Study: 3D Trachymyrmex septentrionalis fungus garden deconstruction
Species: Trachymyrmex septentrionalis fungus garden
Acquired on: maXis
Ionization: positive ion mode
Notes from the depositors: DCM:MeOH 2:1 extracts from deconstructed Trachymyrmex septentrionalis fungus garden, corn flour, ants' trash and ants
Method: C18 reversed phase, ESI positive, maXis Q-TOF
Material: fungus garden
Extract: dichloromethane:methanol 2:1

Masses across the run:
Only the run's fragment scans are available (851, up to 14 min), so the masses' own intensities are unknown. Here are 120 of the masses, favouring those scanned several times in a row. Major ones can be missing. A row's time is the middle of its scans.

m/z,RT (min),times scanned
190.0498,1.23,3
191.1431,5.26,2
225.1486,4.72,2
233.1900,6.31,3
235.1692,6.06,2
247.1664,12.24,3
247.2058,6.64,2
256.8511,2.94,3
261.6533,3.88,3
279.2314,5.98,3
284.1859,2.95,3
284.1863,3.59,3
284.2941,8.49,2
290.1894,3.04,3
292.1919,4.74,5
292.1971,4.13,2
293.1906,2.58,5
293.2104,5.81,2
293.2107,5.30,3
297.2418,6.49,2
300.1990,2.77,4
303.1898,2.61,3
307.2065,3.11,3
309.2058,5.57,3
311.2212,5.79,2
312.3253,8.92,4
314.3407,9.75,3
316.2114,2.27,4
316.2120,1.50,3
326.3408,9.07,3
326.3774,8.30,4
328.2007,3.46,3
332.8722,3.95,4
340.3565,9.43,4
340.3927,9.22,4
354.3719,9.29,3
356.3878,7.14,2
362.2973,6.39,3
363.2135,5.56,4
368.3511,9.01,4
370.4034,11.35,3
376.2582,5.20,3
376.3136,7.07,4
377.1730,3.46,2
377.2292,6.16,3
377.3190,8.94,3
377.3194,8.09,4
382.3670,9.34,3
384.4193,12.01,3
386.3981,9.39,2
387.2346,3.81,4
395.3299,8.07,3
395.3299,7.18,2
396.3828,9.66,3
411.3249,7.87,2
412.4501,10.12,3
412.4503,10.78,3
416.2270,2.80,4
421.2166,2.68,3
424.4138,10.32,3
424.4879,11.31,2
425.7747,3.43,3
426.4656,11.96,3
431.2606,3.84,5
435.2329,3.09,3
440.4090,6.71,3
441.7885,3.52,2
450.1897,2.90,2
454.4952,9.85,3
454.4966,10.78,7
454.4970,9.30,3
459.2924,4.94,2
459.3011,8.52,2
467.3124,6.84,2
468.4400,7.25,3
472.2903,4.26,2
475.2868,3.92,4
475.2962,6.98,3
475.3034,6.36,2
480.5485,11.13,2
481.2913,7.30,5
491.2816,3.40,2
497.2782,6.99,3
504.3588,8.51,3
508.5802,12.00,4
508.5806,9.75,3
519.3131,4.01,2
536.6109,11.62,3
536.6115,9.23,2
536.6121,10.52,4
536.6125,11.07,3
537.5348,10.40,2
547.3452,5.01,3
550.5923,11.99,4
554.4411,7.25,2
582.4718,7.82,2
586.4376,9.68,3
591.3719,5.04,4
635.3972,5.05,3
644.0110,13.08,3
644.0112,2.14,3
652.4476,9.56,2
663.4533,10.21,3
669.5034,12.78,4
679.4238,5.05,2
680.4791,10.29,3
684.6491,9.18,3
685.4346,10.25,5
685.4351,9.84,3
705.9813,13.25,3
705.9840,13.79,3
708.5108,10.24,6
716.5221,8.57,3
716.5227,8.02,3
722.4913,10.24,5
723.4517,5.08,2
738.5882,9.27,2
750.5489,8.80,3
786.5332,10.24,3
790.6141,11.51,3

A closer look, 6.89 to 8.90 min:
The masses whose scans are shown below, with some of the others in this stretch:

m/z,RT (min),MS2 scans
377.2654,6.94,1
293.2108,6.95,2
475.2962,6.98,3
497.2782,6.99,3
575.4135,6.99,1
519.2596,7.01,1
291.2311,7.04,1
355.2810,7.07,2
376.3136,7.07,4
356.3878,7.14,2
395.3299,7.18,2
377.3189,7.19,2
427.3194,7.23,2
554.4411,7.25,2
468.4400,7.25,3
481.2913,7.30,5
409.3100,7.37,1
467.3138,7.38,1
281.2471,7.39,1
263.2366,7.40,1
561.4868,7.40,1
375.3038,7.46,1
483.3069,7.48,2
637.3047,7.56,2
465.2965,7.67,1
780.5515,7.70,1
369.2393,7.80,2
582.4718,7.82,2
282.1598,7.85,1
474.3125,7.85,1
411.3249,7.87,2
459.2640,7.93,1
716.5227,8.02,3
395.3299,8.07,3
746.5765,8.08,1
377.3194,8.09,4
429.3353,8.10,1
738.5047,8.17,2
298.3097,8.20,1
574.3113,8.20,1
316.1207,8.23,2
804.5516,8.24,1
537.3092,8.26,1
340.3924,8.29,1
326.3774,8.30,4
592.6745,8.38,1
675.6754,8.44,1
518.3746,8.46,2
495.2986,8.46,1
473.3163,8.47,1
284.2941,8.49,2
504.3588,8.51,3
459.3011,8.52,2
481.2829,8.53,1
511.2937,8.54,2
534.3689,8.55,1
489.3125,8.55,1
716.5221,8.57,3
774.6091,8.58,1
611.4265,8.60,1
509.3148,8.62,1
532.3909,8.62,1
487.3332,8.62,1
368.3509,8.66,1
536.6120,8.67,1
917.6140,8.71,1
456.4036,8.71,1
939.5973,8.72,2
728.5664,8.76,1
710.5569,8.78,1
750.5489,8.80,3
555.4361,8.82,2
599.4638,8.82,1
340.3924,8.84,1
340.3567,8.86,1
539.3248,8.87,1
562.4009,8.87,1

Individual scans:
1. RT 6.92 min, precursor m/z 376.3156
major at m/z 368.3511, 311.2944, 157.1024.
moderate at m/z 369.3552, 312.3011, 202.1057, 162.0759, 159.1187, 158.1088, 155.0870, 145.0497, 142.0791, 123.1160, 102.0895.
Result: Small ions: 157.1024 C12H13+, 155.0870 C12H11+.

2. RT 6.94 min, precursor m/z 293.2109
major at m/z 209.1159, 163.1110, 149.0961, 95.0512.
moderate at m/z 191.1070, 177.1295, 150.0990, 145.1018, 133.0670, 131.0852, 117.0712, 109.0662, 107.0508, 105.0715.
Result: Small ions: 145.1018 C11H13+, 117.0712 C9H9+, 109.0662 C7H9O+.

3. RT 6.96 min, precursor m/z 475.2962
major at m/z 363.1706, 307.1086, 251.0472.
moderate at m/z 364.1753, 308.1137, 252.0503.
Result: Likely formula C28H43O4P ([M+H]+, ion C28H44O4P+). (p = 0.90). Likely class: Organic phosphoric acids and derivatives.
Peak formulas, by exact mass: 251.0472 C12H12O4P+; 307.1086 C16H20O4P+

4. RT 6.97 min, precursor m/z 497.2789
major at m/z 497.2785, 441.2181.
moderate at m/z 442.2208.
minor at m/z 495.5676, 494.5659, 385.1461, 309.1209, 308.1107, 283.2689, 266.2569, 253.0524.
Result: Comes out with scan 3, and the two masses fit one molecule, C28H43O4P, as [M+H]+ there and [M+Na]+ here. Without that clue: Tentatively Cc1c(C)c(S(=O)(=O)NC(N)=NCCCC(N)C(=O)OC(C)(C)C)c(C)c2c1OC(C)(C)CC2 (C24H40N4O5S, [M+H]+). This scan alone may not settle the call. (p = 0.52).
Peak formulas, by exact mass: 309.1209 C13H17N4O5+; 441.2181 C20H33N4O5S+ (C4H8 lost); 497.2785 precursor
Candidates for C24H40N4O5S [M+H]+, with the chance of each: Cc1c(C)c(S(=O)(=O)NC(N)=NCCCC(N)C(=O)OC(C)(C)C)c(C)c2c1OC(C)(C)CC2 0.52; something else 0.48

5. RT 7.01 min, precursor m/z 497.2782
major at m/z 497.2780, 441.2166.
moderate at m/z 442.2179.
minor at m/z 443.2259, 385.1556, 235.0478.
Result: Comes out with scan 3, and together they fit one molecule, C28H43O4P, as [M+H]+ there and [M+Na]+ here. Going by this scan only: Tentatively Cc1c(C)c(S(=O)(=O)NC(N)=NCCCC(N)C(=O)OC(C)(C)C)c(C)c2c1OC(C)(C)CC2 (C24H40N4O5S, [M+H]+). This scan alone may not settle the call. (p = 0.54).
Peak formulas, by exact mass: 235.0478 C9H7N4O4+; 385.1556 C16H25N4O5S+; 441.2166 C20H33N4O5S+ (C4H8 lost); 497.2780 precursor
Candidates for C24H40N4O5S [M+H]+, with the chance of each: Cc1c(C)c(S(=O)(=O)NC(N)=NCCCC(N)C(=O)OC(C)(C)C)c(C)c2c1OC(C)(C)CC2 0.54; something else 0.46

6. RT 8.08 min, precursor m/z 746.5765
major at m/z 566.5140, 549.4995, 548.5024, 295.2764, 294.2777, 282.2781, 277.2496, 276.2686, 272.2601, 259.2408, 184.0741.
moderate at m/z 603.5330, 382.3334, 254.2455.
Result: Mass differences fit C6H12O6 to 566.5140.

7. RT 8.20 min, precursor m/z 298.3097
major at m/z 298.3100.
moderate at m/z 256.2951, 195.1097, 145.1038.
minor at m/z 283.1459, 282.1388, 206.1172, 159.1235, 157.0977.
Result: Best ion formula, uncertain: C19H40NO+.

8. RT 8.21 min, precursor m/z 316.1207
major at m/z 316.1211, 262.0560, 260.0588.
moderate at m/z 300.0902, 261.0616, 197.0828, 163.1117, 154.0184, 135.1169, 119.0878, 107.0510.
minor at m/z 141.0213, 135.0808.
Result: [M+H]+ of C17H18ClN3O, probably Bumetrizole, Cc1cc(-n2nc3ccc(Cl)cc3n2)c(O)c(C(C)(C)C)c1. (p = 0.89). Likely class: Azoles.
Peak formulas, by exact mass: 135.0808 C9H11O+; 135.1169 C10H15+; 141.0213 C6H6ClN2+; 154.0184 C8H7ClO+•; 163.1117 C11H15O+ (piece *c1cc(C)cc(C(C)(C)C)c1O); 260.0588 C13H11ClN3O+ (piece *c1cc(C)cc(-n2nc3ccc(Cl)cc3n2)c1O); 300.0902 C16H15ClN3O+ (CH4 lost); 316.1211 precursor
Candidates for C17H18ClN3O [M+H]+, with the chance of each: Bumetrizole, Cc1cc(-n2nc3ccc(Cl)cc3n2)c(O)c(C(C)(C)C)c1 0.89; something else 0.11

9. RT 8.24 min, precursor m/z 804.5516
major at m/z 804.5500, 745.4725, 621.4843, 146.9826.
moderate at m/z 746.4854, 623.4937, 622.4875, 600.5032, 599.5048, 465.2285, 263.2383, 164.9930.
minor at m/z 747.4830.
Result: A weak lead: PC 36:4, C44H80NO8P, [M+Na]+. (p = 0.58).
Peak formulas, by exact mass: 146.9826 C2H5NaO4P+; 164.9930 C2H7NaO5P+; 263.2383 C18H31O+; 600.5032 C38H66NO4+; 746.4854 C41H72NaO8P+•; 804.5500 precursor

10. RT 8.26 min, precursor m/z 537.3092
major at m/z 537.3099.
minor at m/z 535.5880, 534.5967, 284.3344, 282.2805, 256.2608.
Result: Best ion formula, uncertain: C31H47NaO4P+. Another ion of the same compound would help confirm this.

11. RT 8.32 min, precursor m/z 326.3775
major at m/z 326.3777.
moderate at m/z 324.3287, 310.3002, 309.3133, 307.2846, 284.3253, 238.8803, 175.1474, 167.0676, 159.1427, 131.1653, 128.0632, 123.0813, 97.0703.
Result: Best ion formula, uncertain: C22H48N+. This scan alone may not settle the call.

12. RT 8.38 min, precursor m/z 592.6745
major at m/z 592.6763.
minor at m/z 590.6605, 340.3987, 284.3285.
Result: Ion formula C41H86N+; adduct and structure open. This scan alone may not settle the call.

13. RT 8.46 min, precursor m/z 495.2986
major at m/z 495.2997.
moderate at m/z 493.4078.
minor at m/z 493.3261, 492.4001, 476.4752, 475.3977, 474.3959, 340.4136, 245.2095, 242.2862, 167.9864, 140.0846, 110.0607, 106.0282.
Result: Best ion formula, uncertain: C29H45NaO3P+. Another ion of the same compound would help confirm this.

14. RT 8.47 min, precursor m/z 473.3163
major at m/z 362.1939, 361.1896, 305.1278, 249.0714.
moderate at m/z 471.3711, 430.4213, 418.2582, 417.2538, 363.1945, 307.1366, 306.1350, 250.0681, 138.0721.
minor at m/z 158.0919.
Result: Best ion formula, uncertain: C29H46O3P+. This scan alone may not settle the call.

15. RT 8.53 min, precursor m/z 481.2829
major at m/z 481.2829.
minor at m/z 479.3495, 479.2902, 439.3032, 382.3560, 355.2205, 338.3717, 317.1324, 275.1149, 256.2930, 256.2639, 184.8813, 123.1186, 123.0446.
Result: Ion formula C28H43NaO3P+; adduct and structure open. Another ion of the same compound would help confirm this.

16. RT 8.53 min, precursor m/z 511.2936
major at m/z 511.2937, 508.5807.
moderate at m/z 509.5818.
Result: Ion formula C29H45NaO4P+; adduct and structure open. Another ion of the same compound would help confirm this.

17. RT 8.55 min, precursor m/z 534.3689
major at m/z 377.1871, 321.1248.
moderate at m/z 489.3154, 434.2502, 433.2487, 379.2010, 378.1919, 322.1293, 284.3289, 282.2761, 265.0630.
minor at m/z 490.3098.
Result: Candidate ion formulas, none certain: C33H48N3O3+ 0.10.

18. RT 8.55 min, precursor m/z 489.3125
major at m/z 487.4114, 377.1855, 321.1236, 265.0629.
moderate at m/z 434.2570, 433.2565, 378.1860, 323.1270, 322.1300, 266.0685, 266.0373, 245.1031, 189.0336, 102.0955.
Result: Best ion formula, uncertain: C29H46O4P+. This scan alone may not settle the call.

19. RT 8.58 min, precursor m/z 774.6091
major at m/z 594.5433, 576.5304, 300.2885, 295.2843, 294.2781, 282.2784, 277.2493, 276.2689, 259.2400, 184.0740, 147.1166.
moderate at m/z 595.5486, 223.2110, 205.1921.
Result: Unknown.

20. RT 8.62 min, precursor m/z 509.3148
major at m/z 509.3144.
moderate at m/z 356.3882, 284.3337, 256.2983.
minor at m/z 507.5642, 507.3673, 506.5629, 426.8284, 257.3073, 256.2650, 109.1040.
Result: Ion formula C30H47NaO3P+; adduct and structure open. Another ion of the same compound would help confirm this.

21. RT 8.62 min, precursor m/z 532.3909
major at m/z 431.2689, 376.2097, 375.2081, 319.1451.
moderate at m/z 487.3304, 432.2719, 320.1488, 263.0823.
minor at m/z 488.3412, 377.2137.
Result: [M+NH4]+ of C32H51O3P, probably Irgafos 38, CCOP(Oc1c(C)cc(C(C)(C)C)cc1C(C)(C)C)Oc1c(C)cc(C(C)(C)C)cc1C(C)(C)C. This scan alone may not settle the call. (p = 0.77).
Peak formulas, by exact mass: 263.0823 C14H16O3P+; 319.1451 C18H24O3P+; 375.2081 C22H32O3P+
Candidates for C32H51O3P [M+NH4]+, with the chance of each: Irgafos 38, CCOP(Oc1c(C)cc(C(C)(C)C)cc1C(C)(C)C)Oc1c(C)cc(C(C)(C)C)cc1C(C)(C)C 0.77; something else 0.23

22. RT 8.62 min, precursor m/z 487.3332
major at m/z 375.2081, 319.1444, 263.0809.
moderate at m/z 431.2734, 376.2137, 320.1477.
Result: Best ion formula, uncertain: C30H48O3P+. This scan alone may not settle the call.

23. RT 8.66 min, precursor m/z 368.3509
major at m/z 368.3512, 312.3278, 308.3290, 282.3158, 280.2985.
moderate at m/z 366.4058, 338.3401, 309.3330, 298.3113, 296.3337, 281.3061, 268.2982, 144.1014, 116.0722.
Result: Best ion formula, uncertain: C23H46NO2+. This scan alone may not settle the call.

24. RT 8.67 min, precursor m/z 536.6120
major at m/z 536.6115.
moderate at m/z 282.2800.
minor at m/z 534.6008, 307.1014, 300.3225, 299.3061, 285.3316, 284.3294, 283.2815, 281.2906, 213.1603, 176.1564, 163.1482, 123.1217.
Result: Best ion formula, uncertain: C37H78N+. This scan alone may not settle the call.

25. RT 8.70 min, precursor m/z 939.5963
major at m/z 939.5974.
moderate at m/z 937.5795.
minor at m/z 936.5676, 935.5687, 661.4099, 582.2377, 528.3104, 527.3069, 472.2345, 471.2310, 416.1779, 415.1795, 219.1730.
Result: Best ion formula, uncertain: C56H84NaO10+. Another ion of the same compound would help confirm this.

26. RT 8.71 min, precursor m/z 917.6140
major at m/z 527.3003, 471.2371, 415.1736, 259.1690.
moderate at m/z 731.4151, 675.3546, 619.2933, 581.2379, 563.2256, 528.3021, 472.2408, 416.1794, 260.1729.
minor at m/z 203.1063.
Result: [M+H]+ of C56H84O10, probably CC(C)(C)c1cc(CCC(=O)OCC(CO)(COC(=O)CCc2cc(C(C)(C)C)c(O)c(C(C)(C)C)c2)COC(=O)CCc2cc(C(C)(C)C)c(O)c(C(C)(C)C)c2)cc(C(C)(C)C)c1O. (p = 0.73).
Peak formulas, by exact mass: 203.1063 C13H15O2+; 259.1690 C17H23O2+; 471.2371 C27H35O7+; 527.3003 C31H43O7+; 563.2256 C32H35O9+; 581.2379 C32H37O10+; 619.2933 C36H43O9+; 675.3546 C40H51O9+; 731.4151 C44H59O9+
Candidates for C56H84O10 [M+H]+, with the chance of each: CC(C)(C)c1cc(CCC(=O)OCC(CO)(COC(=O)CCc2cc(C(C)(C)C)c(O)c(C(C)(C)C)c2)COC(=O)CCc2cc(C(C)(C)C)c(O)c(C(C)(C)C)c2)cc(C(C)(C)C)c1O 0.73; something else 0.27

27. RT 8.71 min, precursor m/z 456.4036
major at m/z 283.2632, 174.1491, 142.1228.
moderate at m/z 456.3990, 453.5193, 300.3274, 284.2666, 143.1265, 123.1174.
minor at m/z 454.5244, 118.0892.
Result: Best ion formula, uncertain: C27H54NO4+. (p = 0.62).
Peak formulas, by exact mass: 123.1174 C9H15+; 142.1228 C8H16NO+; 174.1491 C9H20NO2+; 283.2632 C18H35O2+; 300.3274 C19H42NO+

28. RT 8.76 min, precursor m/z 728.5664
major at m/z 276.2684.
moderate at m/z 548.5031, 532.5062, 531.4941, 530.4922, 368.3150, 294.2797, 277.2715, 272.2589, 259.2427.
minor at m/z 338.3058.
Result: [M+H]+ of HexCer 35:2;O3, C41H77NO9. (p = 0.96).
Peak formulas, by exact mass: 259.2427 C19H31+; 272.2589 C16H34NO2+; 276.2684 C19H34N+; 294.2797 C19H36NO+; 338.3058 C21H40NO2+; 368.3150 C22H42NO3+; 548.5031 C35H66NO3+

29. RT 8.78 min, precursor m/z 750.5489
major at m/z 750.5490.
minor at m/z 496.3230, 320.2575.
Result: Appears at about the same time as scan 28, and together they fit one molecule, C41H77NO9, as [M+H]+ there and [M+Na]+ here. Likely the lipid HexCer 35:2;O3 (C41H77NO9, [M+Na]+). (p = 0.82).
Peak formulas, by exact mass: 496.3230 C25H47NNaO7+; 750.5490 precursor

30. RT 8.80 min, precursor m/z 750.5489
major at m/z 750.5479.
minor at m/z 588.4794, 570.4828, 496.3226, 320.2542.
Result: Appears at about the same time as scan 28, and together they fit one molecule, C41H77NO9, as [M+H]+ there and [M+Na]+ here. The ion is then C41H77NNaO9+.

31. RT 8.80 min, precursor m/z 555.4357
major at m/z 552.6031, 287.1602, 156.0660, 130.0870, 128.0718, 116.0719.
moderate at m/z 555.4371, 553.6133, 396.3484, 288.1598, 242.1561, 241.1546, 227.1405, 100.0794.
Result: Candidate ion formulas, none certain: C31H59N2O6+ 0.40. Small ions: 128.0718 C6H10NO2+, 116.0719 C5H10NO2+.

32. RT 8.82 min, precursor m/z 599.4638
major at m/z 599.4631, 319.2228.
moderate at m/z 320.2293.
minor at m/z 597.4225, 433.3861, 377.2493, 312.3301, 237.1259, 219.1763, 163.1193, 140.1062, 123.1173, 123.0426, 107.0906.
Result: Best ion formula, uncertain: C36H64NaO5+. This scan alone may not settle the call.

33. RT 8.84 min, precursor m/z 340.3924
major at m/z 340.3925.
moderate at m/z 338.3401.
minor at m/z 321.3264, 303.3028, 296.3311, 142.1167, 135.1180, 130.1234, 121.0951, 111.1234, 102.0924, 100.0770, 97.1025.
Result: Small ions: 135.1180 C10H15+, 102.0924 C5H12NO+, 100.0770 C5H10NO+, 97.1025 C7H13+.

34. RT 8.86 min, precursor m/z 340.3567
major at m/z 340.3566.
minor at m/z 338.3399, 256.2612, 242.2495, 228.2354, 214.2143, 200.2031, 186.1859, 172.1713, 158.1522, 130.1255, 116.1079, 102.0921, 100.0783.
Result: Likely formula C22H45NO ([M+H]+, ion C22H46NO+).

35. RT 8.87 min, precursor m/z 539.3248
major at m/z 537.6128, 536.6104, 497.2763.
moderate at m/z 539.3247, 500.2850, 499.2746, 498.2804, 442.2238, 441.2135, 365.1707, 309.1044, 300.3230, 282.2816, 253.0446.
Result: Ion formula C31H49NaO4P+; adduct and structure open. Another ion of the same compound would help confirm this. Much of the strong signal is not assigned to this ion.

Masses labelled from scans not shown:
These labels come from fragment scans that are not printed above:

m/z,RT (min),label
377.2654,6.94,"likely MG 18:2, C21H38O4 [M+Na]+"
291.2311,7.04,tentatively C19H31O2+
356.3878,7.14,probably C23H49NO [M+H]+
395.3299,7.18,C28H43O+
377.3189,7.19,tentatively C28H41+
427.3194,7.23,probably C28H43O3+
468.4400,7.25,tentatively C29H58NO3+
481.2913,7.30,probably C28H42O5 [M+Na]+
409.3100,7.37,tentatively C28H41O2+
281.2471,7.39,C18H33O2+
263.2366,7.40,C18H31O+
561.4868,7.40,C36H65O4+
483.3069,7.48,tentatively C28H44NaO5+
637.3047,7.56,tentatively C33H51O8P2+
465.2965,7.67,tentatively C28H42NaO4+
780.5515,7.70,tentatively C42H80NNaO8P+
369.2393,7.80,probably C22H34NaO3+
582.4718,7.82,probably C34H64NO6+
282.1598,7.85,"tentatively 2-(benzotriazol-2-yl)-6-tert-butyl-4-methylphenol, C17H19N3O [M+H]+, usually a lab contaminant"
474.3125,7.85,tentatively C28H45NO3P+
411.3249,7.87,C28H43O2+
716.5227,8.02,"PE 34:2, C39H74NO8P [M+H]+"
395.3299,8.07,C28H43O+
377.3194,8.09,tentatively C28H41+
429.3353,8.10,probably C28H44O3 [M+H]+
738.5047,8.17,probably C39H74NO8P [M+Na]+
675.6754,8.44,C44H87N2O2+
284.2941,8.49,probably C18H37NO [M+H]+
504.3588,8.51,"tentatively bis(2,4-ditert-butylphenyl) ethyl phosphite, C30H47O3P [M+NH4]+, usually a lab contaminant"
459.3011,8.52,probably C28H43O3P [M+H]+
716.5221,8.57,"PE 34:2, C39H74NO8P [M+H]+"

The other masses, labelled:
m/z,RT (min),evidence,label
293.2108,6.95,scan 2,no label
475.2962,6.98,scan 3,probably C28H43O4P [M+H]+
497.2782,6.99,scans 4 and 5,"tentatively Cc1c(C)c(S(=O)(=O)NC(N)=NCCCC(N)C(=O)OC(C)(C)C)c(C)c2c1OC(C)(C)CC2, C24H40N4O5S [M+H]+"
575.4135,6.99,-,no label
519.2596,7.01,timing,probably [M+Na]+ of the molecule that gives 497.2782 (C24H40N4O5S)
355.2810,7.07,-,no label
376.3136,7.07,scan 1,no label
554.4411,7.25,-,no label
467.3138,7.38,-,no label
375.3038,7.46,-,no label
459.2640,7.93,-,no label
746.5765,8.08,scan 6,no label
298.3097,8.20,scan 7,tentatively C19H40NO+
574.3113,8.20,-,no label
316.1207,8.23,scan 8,"likely Bumetrizole, C17H18ClN3O [M+H]+, usually a lab contaminant"
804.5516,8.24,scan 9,"tentatively PC 36:4, C44H80NO8P [M+Na]+"
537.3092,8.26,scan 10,tentatively C31H47NaO4P+
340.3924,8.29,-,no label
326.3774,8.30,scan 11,tentatively C22H48N+
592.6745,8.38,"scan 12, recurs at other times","probably C41H86N+ (perhaps background, or a peak's tail)"
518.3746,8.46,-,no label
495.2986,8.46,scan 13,tentatively C29H45NaO3P+
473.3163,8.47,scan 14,tentatively C29H46O3P+
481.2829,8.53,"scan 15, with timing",probably [M+Na]+ of the molecule that gives 459.3011 (C28H43O3P)
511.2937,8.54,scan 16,probably C29H45NaO4P+
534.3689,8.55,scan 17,no label
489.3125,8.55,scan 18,tentatively C29H46O4P+
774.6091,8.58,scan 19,no label
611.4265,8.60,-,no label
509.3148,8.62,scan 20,probably C30H47NaO3P+
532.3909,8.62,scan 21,"likely Irgafos 38, C32H51O3P [M+NH4]+, usually a lab contaminant"
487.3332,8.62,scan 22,tentatively C30H48O3P+
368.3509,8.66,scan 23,tentatively C23H46NO2+
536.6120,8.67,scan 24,tentatively C37H78N+
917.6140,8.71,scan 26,"likely CC(C)(C)c1cc(CCC(=O)OCC(CO)(COC(=O)CCc2cc(C(C)(C)C)c(O)c(C(C)(C)C)c2)COC(=O)CCc2cc(C(C)(C)C)c(O)c(C(C)(C)C)c2)cc(C(C)(C)C)c1O, C56H84O10 [M+H]+, usually a lab contaminant"
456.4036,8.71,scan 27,tentatively C27H54NO4+
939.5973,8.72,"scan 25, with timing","probably [M+Na]+ of the molecule that gives 917.6140 (C56H84O10), usually a lab contaminant"
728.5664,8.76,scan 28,"HexCer 35:2;O3, C41H77NO9 [M+H]+"
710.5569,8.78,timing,probably [M+H-H2O]+ of the molecule that gives 728.5664 (HexCer 35:2;O3)
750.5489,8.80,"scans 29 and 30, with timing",probably [M+Na]+ of the molecule that gives 728.5664 (HexCer 35:2;O3)
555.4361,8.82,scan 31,no label
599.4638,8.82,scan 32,tentatively C36H64NaO5+
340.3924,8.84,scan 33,no label
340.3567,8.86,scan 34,probably C22H45NO [M+H]+
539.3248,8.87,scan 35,probably C31H49NaO4P+ (the spectrum may be mixed)
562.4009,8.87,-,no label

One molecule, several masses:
- At 6.99 min, 2 masses probably come from one molecule, tentatively Cc1c(C)c(S(=O)(=O)NC(N)=NCCCC(N)C(=O)OC(C)(C)C)c(C)c2c1OC(C)(C)CC2 (C24H40N4O5S): 497.2782 [M+H]+ and 519.2596 [M+Na]+.
- At 8.52 min, 2 masses probably come from one molecule, C28H43O3P: 459.3011 [M+H]+ and 481.2829 [M+Na]+.
- At 8.71 min, 2 masses probably come from one molecule, likely CC(C)(C)c1cc(CCC(=O)OCC(CO)(COC(=O)CCc2cc(C(C)(C)C)c(O)c(C(C)(C)C)c2)COC(=O)CCc2cc(C(C)(C)C)c(O)c(C(C)(C)C)c2)cc(C(C)(C)C)c1O (C56H84O10), usually a lab contaminant: 917.6140 [M+H]+ and 939.5973 [M+Na]+.
- At 8.76 min, 3 masses probably come from one molecule, HexCer 35:2;O3 (C41H77NO9): 728.5664 [M+H]+, 750.5489 [M+Na]+ and 710.5569 [M+H-H2O]+.